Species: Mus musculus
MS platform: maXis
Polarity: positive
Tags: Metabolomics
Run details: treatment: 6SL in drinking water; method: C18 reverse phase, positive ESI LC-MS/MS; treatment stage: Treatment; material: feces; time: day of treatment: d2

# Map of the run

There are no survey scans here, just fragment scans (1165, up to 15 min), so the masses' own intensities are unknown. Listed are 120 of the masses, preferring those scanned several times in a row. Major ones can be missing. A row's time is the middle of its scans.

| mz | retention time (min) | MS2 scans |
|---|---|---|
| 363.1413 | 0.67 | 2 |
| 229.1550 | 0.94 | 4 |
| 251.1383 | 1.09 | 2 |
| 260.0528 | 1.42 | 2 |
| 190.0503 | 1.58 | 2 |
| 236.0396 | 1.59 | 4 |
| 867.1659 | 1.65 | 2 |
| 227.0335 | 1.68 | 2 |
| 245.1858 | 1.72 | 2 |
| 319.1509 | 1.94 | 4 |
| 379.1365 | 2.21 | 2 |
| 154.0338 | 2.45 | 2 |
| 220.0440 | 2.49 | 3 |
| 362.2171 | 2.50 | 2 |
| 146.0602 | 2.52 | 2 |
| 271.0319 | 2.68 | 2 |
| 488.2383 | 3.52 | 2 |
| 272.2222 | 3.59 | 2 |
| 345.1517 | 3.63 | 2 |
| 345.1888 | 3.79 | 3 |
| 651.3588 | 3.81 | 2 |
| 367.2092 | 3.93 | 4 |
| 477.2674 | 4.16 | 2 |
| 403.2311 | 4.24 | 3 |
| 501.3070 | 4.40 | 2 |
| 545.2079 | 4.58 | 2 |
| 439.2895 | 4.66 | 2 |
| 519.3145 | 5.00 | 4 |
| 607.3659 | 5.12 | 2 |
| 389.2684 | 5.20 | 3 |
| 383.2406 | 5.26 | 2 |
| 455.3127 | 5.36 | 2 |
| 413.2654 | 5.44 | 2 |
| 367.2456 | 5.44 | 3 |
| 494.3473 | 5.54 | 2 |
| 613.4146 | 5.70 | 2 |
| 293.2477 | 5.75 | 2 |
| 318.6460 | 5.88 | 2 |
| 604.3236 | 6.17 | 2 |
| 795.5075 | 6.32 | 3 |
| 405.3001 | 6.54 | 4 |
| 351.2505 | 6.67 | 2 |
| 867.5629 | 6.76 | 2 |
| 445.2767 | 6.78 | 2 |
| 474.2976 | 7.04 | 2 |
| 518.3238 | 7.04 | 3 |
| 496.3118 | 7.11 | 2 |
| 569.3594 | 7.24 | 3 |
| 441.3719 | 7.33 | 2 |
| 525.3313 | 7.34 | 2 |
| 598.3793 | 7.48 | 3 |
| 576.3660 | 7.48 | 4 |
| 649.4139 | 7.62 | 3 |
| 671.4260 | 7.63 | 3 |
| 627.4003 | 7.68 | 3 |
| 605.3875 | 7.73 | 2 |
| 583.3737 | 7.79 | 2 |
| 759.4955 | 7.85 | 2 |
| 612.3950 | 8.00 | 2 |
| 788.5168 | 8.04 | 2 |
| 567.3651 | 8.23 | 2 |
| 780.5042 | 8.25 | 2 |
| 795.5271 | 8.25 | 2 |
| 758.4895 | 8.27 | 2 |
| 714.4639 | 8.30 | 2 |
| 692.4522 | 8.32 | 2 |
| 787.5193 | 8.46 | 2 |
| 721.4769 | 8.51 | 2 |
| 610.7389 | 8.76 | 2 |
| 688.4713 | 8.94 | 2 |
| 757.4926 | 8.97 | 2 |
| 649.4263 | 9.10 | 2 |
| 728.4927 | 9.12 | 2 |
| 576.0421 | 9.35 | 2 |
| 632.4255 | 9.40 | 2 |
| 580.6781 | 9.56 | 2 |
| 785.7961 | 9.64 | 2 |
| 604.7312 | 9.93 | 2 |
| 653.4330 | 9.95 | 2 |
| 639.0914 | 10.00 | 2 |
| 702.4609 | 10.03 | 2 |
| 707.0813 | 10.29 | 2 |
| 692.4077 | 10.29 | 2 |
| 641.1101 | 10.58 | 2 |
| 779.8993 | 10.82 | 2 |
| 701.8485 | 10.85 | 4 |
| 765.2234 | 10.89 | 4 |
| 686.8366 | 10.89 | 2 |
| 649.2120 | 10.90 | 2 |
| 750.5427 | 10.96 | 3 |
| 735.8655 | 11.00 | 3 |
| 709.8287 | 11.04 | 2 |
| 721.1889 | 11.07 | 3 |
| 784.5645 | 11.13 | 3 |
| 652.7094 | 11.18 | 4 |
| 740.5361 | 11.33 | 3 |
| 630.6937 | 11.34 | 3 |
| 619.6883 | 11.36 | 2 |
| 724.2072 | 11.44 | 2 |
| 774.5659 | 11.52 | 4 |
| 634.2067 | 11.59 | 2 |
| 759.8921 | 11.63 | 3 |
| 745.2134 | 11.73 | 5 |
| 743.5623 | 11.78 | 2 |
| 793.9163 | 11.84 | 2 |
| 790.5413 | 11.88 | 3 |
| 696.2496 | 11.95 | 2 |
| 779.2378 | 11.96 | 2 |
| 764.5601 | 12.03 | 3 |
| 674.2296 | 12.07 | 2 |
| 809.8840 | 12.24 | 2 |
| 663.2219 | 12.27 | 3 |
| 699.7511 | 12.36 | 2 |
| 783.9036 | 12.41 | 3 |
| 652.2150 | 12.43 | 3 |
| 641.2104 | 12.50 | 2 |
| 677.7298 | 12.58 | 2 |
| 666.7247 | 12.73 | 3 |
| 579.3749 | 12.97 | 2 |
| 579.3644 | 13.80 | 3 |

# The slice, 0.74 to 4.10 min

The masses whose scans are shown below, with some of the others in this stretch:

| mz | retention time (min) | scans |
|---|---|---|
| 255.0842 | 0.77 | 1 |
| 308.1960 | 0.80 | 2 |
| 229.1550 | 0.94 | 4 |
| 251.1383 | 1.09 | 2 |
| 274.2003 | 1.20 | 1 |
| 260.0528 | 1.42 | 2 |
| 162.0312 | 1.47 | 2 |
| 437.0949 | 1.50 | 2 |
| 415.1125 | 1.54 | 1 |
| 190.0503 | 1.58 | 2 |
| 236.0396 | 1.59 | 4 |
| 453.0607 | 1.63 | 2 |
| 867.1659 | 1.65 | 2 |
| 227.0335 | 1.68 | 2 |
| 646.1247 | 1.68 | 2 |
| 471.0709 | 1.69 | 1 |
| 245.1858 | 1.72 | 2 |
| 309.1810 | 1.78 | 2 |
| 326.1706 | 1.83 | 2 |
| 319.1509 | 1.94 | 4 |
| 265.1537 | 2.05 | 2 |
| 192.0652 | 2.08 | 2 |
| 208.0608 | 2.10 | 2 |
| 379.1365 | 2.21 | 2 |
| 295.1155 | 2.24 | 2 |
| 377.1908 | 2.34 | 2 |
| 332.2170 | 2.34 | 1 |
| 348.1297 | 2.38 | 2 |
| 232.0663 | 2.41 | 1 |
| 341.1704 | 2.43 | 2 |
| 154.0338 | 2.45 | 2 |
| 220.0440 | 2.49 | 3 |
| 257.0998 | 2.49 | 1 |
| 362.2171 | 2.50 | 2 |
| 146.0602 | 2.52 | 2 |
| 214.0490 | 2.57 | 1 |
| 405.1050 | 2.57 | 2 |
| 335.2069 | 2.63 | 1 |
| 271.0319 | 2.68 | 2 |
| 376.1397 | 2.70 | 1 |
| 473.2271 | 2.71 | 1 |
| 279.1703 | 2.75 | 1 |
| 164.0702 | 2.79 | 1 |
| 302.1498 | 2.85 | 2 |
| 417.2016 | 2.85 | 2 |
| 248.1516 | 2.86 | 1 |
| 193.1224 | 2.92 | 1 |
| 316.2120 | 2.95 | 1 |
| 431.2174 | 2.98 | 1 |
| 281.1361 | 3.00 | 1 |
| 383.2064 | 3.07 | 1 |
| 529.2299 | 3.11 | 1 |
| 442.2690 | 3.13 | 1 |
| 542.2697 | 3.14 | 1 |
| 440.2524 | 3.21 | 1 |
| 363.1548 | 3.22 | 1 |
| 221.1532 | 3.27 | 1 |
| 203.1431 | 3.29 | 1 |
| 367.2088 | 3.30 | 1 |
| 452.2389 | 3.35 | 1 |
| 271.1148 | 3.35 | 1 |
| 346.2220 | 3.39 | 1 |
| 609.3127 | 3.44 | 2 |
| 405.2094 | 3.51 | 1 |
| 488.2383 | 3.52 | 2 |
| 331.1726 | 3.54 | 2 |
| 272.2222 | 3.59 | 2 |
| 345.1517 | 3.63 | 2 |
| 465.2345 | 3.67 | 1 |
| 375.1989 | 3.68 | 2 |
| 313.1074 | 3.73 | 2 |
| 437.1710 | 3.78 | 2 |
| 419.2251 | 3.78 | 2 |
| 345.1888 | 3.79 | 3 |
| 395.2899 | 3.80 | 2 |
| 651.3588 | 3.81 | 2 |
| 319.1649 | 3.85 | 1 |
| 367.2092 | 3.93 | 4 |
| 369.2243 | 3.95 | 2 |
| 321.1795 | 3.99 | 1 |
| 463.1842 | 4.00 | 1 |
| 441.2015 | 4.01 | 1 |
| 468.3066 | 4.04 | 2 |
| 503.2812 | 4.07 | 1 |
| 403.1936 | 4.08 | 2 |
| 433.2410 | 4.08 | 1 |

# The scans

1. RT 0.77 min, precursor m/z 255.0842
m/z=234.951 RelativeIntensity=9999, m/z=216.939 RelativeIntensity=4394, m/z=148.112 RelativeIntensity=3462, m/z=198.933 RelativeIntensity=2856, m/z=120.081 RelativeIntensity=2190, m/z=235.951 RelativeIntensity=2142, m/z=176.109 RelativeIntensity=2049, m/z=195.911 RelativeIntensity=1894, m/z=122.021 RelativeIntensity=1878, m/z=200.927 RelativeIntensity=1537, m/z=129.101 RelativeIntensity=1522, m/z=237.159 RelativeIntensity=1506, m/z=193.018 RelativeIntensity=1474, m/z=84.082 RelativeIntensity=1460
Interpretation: By mass alone: 120.081 C8H10N+. Commonly read as 120.081 (phenylalanine immonium), though other structures fit.

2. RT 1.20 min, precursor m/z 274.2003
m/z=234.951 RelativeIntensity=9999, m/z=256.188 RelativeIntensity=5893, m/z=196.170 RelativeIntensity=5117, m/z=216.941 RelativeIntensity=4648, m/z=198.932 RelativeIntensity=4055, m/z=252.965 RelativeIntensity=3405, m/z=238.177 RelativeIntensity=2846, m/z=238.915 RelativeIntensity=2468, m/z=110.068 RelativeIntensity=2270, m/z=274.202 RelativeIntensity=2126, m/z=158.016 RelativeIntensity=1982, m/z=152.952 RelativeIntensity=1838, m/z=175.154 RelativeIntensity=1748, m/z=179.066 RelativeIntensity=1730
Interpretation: Tentative composition C14H28NO4+. Much of the strong signal is not assigned to this ion.

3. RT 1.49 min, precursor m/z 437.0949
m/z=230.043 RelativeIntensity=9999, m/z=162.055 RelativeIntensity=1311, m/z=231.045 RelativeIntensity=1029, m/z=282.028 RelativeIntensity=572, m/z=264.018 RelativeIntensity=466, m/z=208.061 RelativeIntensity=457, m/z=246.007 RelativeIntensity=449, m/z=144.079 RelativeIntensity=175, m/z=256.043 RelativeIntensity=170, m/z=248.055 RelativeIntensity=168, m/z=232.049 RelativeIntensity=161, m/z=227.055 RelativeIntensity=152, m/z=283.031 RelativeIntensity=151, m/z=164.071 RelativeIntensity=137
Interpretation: Tentative composition C20H18N2NaO8+.
Annotated peaks:
  162.055 C9H8NO2+
  208.061 C10H10NO4+

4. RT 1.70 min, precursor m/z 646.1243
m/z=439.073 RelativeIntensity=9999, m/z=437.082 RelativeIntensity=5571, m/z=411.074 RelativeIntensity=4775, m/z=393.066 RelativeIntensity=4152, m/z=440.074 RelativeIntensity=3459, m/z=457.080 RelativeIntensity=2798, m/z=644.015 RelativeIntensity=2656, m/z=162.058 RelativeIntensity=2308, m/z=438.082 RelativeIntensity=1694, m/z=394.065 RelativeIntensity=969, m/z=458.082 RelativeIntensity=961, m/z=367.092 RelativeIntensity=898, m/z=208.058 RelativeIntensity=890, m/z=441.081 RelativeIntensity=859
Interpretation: Candidate ion formulas, none certain: C29H28NO14S+, score 0.11.

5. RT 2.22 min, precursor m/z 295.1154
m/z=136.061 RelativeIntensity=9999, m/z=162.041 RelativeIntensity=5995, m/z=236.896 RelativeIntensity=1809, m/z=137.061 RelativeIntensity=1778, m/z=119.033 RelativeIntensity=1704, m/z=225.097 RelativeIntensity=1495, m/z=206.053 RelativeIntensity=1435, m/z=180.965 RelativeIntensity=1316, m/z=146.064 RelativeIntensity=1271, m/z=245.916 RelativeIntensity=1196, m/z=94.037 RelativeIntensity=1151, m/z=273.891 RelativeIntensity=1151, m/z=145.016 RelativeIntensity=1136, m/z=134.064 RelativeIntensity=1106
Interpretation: Ion C11H15N6O4+, likely [M+H]+ of C11H14N6O4; structure open. A better scan would help confirm this.
Annotated peaks:
  119.033 C4H7O4+
  162.041 C6H4N5O+
  206.053 C7H6N6O2+•
  225.097 C9H13N4O3+ loss of C2H2N2O

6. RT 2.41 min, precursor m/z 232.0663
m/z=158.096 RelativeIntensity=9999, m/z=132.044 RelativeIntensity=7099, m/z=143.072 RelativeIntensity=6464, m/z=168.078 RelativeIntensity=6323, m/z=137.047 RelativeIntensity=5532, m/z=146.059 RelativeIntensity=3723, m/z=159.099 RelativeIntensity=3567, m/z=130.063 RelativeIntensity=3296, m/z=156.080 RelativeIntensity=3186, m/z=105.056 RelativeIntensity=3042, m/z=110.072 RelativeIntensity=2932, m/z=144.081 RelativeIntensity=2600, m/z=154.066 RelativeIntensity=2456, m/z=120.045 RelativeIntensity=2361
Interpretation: By mass alone: 158.096 C11H12N+, 156.080 C11H10N+.

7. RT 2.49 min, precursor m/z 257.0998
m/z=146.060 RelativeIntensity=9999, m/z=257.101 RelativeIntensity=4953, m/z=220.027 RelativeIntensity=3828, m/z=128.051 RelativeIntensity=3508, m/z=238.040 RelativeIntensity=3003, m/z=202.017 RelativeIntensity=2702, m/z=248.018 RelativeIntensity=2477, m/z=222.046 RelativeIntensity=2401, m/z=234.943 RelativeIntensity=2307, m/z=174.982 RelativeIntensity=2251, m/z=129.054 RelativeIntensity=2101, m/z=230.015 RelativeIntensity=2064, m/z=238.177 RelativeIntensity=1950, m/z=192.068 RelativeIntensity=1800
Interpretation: Unknown.

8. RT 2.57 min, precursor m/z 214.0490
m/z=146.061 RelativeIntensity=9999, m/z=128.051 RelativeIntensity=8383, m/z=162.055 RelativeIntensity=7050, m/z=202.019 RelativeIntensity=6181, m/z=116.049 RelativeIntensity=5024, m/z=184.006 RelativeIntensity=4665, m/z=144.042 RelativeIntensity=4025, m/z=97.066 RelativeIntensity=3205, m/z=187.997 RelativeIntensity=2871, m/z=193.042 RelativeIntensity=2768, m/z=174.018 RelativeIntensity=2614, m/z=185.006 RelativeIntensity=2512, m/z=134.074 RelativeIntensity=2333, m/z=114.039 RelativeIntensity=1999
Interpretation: Composition C10H9NNaO3+; not identified further. Another ion of the same compound would help confirm this. Much of the strong signal is not assigned to this ion.

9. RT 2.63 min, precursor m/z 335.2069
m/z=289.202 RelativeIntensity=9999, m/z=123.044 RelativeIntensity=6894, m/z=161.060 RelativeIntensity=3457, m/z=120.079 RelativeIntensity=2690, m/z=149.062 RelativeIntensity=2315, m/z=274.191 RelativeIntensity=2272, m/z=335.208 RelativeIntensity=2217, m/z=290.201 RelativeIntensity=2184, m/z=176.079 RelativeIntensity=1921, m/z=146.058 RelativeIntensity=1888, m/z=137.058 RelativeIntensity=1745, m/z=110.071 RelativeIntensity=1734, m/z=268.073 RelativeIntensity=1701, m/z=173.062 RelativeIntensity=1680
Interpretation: Neutral losses: CH2O2 to 289.202. Candidate ion formulas, none certain: C17H27N4O3+, score 0.36.

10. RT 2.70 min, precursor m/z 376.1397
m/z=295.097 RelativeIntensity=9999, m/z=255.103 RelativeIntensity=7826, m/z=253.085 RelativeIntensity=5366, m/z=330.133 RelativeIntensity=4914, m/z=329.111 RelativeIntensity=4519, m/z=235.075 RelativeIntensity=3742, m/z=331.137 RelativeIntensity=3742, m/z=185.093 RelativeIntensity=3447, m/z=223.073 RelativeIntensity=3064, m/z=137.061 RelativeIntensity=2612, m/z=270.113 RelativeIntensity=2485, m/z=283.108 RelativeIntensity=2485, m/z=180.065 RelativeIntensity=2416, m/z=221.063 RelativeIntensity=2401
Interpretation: Tentative composition C19H22NO7+.
Annotated peaks:
  180.065 C9H10NO3+
  221.063 C8H13O7+
  235.075 C16H11O2+
  253.085 C16H13O3+
  255.103 C16H15O3+
  270.113 C16H16NO3+
  295.097 C18H15O4+
  330.133 C18H20NO5+ loss of CH2O2

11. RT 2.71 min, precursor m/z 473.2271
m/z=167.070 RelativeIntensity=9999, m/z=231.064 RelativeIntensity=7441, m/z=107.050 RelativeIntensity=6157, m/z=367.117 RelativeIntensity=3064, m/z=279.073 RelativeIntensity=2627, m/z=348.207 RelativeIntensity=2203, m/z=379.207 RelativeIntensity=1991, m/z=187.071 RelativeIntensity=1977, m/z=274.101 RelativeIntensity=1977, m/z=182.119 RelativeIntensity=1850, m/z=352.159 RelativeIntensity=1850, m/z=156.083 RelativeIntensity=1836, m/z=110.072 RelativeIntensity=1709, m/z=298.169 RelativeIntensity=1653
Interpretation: Tentative composition C25H33N2O7+.
Annotated peaks:
  107.050 C7H7O+
  167.070 C9H11O3+
  187.071 C7H11N2O4+
  231.064 C13H11O4+
  279.073 C13H13NO6+•
  298.169 C23H22+•
  348.207 C24H28O2+•
  352.159 C24H20N2O+•

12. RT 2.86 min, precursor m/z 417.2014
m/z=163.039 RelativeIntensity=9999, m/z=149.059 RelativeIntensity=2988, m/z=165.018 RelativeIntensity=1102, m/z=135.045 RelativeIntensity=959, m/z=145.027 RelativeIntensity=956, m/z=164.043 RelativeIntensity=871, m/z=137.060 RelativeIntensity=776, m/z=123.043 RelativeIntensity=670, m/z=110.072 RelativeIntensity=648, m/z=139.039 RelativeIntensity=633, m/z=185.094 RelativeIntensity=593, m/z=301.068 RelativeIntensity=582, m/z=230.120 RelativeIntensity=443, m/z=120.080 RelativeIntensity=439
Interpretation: Tentative composition C22H29N2O6+.
Annotated peaks:
  120.080 C8H10N+
  123.043 C7H7O2+
  135.045 C8H7O2+
  137.060 C8H9O2+
  139.039 C7H7O3+
  145.027 C9H5O2+
  149.059 C9H9O2+
  163.039 C9H7O3+
  165.018 C8H5O4+
  301.068 C16H13O6+

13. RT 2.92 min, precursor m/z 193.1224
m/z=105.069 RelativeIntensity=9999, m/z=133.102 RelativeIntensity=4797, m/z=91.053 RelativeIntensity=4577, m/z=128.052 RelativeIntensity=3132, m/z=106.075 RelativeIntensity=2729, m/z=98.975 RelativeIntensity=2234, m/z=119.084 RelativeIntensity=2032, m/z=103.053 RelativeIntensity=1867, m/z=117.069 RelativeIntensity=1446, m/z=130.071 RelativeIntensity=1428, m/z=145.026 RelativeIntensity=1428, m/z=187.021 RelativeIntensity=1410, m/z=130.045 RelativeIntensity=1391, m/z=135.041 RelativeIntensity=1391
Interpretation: Composition C12H17O2+; not identified further. Much of the strong signal is not assigned to this ion.

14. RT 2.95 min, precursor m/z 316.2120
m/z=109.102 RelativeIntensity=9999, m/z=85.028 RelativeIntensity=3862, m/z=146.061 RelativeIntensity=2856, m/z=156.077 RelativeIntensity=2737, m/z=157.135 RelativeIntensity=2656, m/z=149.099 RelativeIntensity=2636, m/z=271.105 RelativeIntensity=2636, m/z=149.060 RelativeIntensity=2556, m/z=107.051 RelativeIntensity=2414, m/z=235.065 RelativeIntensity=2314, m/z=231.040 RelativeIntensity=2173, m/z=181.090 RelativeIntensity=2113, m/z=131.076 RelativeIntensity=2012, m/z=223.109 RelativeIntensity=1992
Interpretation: By mass alone: 109.102 C8H13+. Candidate ion formulas, none certain: C16H30NO5+, score 0.10.

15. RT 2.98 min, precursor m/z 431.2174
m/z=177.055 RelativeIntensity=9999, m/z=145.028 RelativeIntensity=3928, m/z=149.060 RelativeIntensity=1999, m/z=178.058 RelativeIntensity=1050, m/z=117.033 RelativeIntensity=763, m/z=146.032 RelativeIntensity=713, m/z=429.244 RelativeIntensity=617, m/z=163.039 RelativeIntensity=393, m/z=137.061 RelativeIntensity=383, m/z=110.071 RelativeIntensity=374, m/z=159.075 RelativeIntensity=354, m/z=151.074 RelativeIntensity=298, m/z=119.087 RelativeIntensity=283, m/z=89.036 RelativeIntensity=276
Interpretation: Tentative composition C23H31N2O6+. A better scan would help confirm this.
Annotated peaks:
  117.033 C8H5O+
  145.028 C9H5O2+
  149.060 C9H9O2+
  177.055 C10H9O3+

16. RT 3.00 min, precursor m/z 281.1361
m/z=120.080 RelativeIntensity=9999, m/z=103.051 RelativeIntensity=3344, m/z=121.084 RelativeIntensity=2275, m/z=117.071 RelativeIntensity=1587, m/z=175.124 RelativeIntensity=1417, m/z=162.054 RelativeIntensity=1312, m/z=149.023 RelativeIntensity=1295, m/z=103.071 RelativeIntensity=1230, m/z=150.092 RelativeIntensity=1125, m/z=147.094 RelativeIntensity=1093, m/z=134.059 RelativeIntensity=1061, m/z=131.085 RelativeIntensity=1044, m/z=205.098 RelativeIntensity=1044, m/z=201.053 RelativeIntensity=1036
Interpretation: By mass alone: 150.092 C9H12NO+, 131.085 C10H11+, 120.080 C8H10N+. Commonly read as 120.080 (phenylalanine immonium), though other structures fit.

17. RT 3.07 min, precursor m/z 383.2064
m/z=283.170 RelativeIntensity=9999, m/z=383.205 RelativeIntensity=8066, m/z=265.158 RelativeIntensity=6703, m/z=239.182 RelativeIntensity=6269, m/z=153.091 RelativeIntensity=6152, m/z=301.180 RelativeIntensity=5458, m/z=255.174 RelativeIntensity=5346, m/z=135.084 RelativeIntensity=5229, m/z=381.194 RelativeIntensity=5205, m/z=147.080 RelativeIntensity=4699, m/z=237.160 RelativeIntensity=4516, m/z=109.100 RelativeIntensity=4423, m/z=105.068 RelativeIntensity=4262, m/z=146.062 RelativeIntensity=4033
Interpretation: By mass alone: 109.100 C8H13+.

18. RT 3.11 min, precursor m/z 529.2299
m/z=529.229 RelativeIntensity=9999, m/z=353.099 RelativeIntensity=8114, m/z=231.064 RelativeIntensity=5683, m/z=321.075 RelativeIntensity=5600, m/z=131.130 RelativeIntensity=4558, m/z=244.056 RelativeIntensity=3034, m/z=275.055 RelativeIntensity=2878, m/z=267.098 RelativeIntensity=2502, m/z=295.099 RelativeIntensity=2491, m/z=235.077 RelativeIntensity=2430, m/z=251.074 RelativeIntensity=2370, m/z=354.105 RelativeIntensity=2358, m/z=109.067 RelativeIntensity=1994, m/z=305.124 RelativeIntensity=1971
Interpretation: By mass alone: 131.130 C5H15N4+.

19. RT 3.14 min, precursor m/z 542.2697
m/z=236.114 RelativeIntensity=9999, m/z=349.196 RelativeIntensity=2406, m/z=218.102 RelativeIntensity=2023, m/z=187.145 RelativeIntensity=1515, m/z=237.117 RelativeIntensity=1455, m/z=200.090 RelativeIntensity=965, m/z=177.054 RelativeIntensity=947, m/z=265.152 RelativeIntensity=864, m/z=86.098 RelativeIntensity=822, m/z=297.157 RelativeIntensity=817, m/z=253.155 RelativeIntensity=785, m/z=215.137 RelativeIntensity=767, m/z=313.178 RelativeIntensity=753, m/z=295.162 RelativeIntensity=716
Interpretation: Ion C25H40N3O10+, likely [M+H]+ of C25H39N3O10; structure open. Class: Carboxylic acids and derivatives. A better scan would help confirm this.
Structure candidates for C25H39N3O10 [M+H]+, most likely first:
  CCC(C)C(NC(=O)C(NCC(=O)C(O)C(O)C(O)CO)C(C)O)C(=O)NC(Cc1ccccc1)C(=O)O (in silico) (0.06)
  CC(C)CC(NC(=O)C(NCC(=O)C(O)C(O)C(O)CO)C(C)O)C(=O)NC(Cc1ccccc1)C(=O)O (in silico) (0.05)
  other (0.89)
Annotated peaks:
  177.054 C10H9O3+
  187.145 C9H19N2O2+
  200.090 C9H14NO4+
  215.137 C10H19N2O3+
  218.102 C9H16NO5+
  236.114 C9H18NO6+
  253.155 C13H21N2O3+
  297.157 C18H21N2O2+
  313.178 C20H25O3+
  349.196 C15H29N2O7+

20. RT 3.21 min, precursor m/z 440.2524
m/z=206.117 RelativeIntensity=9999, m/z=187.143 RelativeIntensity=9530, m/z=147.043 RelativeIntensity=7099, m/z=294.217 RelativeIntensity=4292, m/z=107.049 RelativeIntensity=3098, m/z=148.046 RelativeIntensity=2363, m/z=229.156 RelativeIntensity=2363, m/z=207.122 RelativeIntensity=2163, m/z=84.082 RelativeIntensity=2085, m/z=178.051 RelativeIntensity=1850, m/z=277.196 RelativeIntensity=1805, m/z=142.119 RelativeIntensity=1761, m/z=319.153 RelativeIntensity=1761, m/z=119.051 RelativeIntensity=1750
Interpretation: Ion C25H34N3O4+, likely [M+H]+ of C25H33N3O4; structure open. A better scan would help confirm this.
Structure candidates for C25H33N3O4 [M+H]+, most likely first:
  O=C(C=Cc1ccc(O)cc1)NCCCCNCCCNC(=O)CCc1ccc(O)cc1 (in silico) (0.16)
  other (0.84)
Annotated peaks:
  84.082 C5H10N+
  107.049 C7H7O+
  147.043 C9H7O2+
  178.051 C9H8NO3+
  187.143 C9H19N2O2+
  206.117 C12H16NO2+
  229.156 C11H21N2O3+
  277.196 C21H25+
  294.217 C16H28N3O2+
  319.153 C16H21N3O4+•

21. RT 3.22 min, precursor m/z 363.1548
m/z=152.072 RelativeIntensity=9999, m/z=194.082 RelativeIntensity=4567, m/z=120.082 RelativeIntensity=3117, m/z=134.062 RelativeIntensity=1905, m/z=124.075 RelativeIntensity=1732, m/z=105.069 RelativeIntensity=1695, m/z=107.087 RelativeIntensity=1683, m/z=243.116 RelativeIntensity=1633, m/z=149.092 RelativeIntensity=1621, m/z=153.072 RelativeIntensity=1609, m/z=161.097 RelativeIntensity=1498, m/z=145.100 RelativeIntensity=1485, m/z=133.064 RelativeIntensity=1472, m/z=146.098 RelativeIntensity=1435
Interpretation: Tentative composition C18H23N2O6+. The call may need more than this one scan.

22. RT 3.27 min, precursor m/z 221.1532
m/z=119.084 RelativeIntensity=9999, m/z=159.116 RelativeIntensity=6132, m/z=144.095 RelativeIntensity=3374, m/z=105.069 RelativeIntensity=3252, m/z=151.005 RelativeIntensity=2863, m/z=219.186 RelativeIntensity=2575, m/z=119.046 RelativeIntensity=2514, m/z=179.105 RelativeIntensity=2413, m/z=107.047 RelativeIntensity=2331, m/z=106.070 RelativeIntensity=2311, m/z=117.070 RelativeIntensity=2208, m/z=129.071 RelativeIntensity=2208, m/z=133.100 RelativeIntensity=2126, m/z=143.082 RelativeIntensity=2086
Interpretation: Composition C14H21O2+; not identified further. Much of the strong signal is not assigned to this ion.

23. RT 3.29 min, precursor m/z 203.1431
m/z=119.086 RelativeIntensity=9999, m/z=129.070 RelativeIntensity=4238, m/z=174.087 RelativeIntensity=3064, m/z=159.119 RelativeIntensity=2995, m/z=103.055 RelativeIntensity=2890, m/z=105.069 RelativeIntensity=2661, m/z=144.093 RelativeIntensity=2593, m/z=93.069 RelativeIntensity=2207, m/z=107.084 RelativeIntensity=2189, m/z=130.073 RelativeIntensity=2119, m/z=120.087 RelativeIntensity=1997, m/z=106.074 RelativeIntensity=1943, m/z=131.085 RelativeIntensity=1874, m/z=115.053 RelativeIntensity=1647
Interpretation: Ion C14H19O+, likely [M+H]+ of C14H18O; structure open. Much of the strong signal is not assigned to this ion.

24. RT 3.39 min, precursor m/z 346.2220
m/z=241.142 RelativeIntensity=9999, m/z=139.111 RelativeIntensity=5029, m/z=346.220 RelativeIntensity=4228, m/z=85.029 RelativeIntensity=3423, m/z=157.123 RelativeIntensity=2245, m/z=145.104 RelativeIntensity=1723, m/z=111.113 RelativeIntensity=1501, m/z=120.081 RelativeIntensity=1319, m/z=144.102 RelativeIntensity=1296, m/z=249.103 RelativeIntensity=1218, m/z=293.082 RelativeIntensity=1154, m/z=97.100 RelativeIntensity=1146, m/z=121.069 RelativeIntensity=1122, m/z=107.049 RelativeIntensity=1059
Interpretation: By mass alone: 157.123 C9H17O2+, 120.081 C8H10N+, 85.029 C4H5O2+. Candidate ion formulas, none certain: C17H32NO6+, score 0.36.

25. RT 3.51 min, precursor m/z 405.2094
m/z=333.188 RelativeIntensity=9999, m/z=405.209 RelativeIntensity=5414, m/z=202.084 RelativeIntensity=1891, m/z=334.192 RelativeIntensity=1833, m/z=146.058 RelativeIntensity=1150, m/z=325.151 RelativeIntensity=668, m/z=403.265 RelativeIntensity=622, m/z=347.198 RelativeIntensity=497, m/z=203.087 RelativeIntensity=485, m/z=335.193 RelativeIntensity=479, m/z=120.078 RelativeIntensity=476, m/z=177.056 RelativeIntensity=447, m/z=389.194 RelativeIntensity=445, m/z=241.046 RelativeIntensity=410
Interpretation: Ion C17H34NaO9+, likely [M+Na]+ of C17H34O9; structure open. A better scan would help confirm this.
Structure candidates for C17H34O9 [M+Na]+, most likely first:
  CCOCCOCCOCCOCCOCCOCCOCCC(=O)O (0.19)
  other (0.81)
Annotated peaks:
  177.056 C10H9O3+
  325.151 C13H25O9+ loss of C4H9Na
  405.209 C17H34NaO9+ (precursor)

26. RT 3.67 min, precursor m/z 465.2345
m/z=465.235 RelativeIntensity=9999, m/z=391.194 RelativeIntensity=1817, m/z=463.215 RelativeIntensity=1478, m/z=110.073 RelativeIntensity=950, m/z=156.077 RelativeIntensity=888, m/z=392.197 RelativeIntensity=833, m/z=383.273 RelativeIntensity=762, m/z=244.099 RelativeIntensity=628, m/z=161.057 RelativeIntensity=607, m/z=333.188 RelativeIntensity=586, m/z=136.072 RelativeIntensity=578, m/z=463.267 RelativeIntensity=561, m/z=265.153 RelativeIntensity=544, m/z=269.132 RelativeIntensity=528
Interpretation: Ion C25H34N2NaO5+, likely [M+Na]+ of C25H34N2O5; structure open. Another ion of the same compound would help confirm this.
Annotated peaks:
  136.072 C6H11NNaO+
  156.077 C9H11NNa+
  161.057 C8H10NaO2+
  244.099 C17H12N2+•
  465.235 C25H34N2NaO5+ (precursor)

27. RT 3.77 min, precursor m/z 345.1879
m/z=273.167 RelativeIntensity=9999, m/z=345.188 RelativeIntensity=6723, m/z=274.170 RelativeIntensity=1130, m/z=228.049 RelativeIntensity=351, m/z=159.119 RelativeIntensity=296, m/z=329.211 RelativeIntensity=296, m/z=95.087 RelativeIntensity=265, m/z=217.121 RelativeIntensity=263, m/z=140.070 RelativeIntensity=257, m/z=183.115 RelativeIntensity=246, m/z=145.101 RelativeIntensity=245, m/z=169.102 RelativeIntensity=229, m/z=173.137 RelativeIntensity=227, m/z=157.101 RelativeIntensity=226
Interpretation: Ion C15H30NaO7+, likely [M+Na]+ of C15H30O7; structure open.
Structure candidates for C15H30O7 [M+Na]+, most likely first:
  CC(O)COC(C)COC(C)COC(C)COCCC(=O)O (0.22)
  CC(O)COC(C)COC(C)COC(C)COC(C)C(=O)O (in silico) (0.12)
  CCCCOCCOCCOCCOCCOCCC(=O)O (0.07)
  other (0.59)

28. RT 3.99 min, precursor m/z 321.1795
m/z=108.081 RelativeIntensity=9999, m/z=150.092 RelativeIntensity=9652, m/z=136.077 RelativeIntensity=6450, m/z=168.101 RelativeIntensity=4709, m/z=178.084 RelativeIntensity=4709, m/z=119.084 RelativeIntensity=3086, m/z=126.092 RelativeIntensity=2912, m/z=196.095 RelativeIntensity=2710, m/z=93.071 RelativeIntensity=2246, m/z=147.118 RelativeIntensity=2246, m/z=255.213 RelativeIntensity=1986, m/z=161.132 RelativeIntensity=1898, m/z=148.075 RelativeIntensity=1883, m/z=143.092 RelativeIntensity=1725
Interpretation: Ion C17H25N2O4+, likely [M+H]+ of C17H24N2O4; structure open. A better scan would help confirm this.
Annotated peaks:
  108.081 C7H10N+
  119.084 C9H11+
  126.092 C7H12NO+
  147.118 C11H15+
  148.075 C9H10NO+
  150.092 C9H12NO+
  161.132 C12H17+
  168.101 C9H14NO2+
  196.095 C10H14NO3+

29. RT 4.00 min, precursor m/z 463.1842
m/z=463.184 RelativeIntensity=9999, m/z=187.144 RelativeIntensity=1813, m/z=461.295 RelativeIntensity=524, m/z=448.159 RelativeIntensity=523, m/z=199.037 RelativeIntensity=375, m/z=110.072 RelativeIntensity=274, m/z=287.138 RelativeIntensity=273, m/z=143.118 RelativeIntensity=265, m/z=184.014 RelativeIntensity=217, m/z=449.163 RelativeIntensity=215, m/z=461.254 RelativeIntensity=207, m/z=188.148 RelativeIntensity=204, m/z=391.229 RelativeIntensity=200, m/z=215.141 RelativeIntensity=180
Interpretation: Likely Diferuloyl putrescine, COc1cc(C=CC(=O)NCCCCNC(=O)C=Cc2ccc(O)c(OC)c2)ccc1O (C24H28N2O6, [M+Na]+). Class: Cinnamic acids and derivatives. Another ion of the same compound would help confirm this.
Annotated peaks:
  143.118 C7H15N2O+
  215.141 C13H20NaO+
  448.159 C23H25N2NaO6+•
  463.184 C24H28N2NaO6+ (precursor)

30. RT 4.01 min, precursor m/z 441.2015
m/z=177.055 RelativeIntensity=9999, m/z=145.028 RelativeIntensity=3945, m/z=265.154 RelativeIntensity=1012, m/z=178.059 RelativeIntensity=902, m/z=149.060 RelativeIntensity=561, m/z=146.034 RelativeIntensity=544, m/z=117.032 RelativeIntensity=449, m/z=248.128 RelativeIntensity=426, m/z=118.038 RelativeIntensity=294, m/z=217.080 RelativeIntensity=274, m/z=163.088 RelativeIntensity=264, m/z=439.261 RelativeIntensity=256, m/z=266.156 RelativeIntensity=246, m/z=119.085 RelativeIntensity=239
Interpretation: Elutes with scan 29, and together they fit one molecule, C24H28N2O6, as [M+Na]+ there and [M+H]+ here. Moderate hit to Diferuloyl putrescine, COc1cc(C=CC(=O)NCCCCNC(=O)C=Cc2ccc(O)c(OC)c2)ccc1O; C24H28N2O6 as [M+H]+. The formula is firmer than the structure. (Benzenoids > Phenols).
Annotated peaks:
  117.032 C8H5O+
  145.028 C9H5O2+
  149.060 C9H9O2+
  177.055 C10H9O3+
  248.128 C14H18NO3+
  265.154 C14H21N2O3+

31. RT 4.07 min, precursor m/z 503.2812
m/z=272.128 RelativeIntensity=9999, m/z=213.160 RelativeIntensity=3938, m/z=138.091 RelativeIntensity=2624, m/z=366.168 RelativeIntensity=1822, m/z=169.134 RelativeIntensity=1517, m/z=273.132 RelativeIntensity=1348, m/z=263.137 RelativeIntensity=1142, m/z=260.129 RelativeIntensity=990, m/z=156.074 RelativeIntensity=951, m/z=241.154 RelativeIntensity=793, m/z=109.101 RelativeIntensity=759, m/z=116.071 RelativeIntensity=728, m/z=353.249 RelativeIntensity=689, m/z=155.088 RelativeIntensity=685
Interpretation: By mass alone: 116.071 C5H10NO2+, 109.101 C8H13+.

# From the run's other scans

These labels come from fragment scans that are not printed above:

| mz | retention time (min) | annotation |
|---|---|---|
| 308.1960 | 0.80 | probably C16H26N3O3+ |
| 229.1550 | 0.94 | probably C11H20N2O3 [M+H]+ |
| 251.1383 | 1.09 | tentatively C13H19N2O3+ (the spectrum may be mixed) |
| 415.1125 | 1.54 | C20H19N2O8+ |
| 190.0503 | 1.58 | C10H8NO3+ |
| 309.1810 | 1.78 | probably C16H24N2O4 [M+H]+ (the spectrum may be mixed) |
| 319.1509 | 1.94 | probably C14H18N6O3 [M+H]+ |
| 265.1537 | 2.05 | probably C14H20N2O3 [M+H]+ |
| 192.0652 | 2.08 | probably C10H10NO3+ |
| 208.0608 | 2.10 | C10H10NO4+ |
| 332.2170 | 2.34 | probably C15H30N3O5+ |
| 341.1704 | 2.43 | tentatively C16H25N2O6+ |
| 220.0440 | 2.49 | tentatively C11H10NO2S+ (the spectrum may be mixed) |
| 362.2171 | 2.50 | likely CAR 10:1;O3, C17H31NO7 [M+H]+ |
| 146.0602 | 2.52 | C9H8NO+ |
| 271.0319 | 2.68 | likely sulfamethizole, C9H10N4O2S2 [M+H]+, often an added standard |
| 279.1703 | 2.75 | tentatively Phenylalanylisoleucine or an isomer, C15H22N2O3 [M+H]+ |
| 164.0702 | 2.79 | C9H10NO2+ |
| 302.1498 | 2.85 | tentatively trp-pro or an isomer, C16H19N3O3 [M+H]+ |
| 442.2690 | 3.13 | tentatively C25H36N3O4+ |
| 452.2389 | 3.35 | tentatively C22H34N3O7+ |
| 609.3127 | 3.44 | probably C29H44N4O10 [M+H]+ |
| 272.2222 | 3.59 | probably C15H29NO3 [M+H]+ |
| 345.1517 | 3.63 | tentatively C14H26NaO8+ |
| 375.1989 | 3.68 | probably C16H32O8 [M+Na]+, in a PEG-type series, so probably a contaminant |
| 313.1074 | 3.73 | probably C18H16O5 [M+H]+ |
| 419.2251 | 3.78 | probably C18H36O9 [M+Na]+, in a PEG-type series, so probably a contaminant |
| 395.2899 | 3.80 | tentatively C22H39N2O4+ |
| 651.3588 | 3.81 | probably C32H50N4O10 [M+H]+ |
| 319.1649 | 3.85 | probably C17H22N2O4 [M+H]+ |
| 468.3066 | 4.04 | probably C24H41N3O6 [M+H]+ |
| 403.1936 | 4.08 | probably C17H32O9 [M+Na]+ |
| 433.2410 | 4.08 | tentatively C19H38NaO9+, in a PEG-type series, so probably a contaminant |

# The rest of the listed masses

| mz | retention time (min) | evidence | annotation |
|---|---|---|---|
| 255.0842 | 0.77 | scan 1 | unlabelled |
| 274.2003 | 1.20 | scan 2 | tentatively C14H28NO4+ (the spectrum may be mixed) |
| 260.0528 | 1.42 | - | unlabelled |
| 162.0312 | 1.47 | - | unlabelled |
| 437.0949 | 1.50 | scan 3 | tentatively C20H18N2NaO8+ |
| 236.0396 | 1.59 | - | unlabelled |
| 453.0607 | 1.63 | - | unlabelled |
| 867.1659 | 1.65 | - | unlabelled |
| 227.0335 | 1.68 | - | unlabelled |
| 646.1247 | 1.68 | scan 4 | unlabelled |
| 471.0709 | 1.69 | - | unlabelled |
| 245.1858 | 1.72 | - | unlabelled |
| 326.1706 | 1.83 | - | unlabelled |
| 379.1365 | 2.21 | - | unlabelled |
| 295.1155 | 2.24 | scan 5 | probably C11H14N6O4 [M+H]+ |
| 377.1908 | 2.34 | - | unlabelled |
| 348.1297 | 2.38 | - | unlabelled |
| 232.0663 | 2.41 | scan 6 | unlabelled |
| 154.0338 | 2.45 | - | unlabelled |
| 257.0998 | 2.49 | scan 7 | unlabelled |
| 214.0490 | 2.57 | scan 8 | probably C10H9NNaO3+ (the spectrum may be mixed) |
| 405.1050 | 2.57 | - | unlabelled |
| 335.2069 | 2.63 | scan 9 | unlabelled |
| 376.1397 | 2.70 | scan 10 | tentatively C19H22NO7+ |
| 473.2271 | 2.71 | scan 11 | tentatively C25H33N2O7+ |
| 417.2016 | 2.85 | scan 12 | tentatively C22H29N2O6+ |
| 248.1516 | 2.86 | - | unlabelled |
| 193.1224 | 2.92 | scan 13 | probably C12H17O2+ (the spectrum may be mixed) |
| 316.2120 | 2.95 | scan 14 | unlabelled |
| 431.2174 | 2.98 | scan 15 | tentatively C23H31N2O6+ |
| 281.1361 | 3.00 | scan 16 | unlabelled |
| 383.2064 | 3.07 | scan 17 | unlabelled |
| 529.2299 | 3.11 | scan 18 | unlabelled |
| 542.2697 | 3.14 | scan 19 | probably C25H39N3O10 [M+H]+ |
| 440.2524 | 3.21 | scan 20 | probably C25H33N3O4 [M+H]+ |
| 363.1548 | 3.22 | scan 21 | tentatively C18H23N2O6+ |
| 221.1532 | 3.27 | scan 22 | probably C14H21O2+ (the spectrum may be mixed) |
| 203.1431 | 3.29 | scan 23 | probably C14H18O [M+H]+ (the spectrum may be mixed) |
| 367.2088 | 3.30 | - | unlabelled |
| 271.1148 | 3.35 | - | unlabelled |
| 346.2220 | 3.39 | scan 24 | unlabelled |
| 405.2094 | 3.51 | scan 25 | probably C17H34O9 [M+Na]+ |
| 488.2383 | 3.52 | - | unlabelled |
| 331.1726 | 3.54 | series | probably a PEG-type polymer or detergent, in a series with steps of C2H4O |
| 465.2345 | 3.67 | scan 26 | probably C25H34N2O5 [M+Na]+ |
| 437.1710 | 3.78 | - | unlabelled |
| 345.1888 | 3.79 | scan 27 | probably C15H30O7 [M+Na]+, in a PEG-type series, so probably a contaminant |
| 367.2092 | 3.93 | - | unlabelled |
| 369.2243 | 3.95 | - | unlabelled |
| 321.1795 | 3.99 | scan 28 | probably C17H24N2O4 [M+H]+ |
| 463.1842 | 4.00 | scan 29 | likely Diferuloyl putrescine, C24H28N2O6 [M+Na]+ |
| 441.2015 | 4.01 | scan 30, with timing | probably [M+H]+ of the molecule that gives 463.1842 (likely Diferuloyl putrescine) |
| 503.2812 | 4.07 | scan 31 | unlabelled |

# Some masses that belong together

- At 4.00 min, 2 masses probably come from one molecule, likely Diferuloyl putrescine (C24H28N2O6): 463.1842 [M+Na]+ and 441.2015 [M+H]+.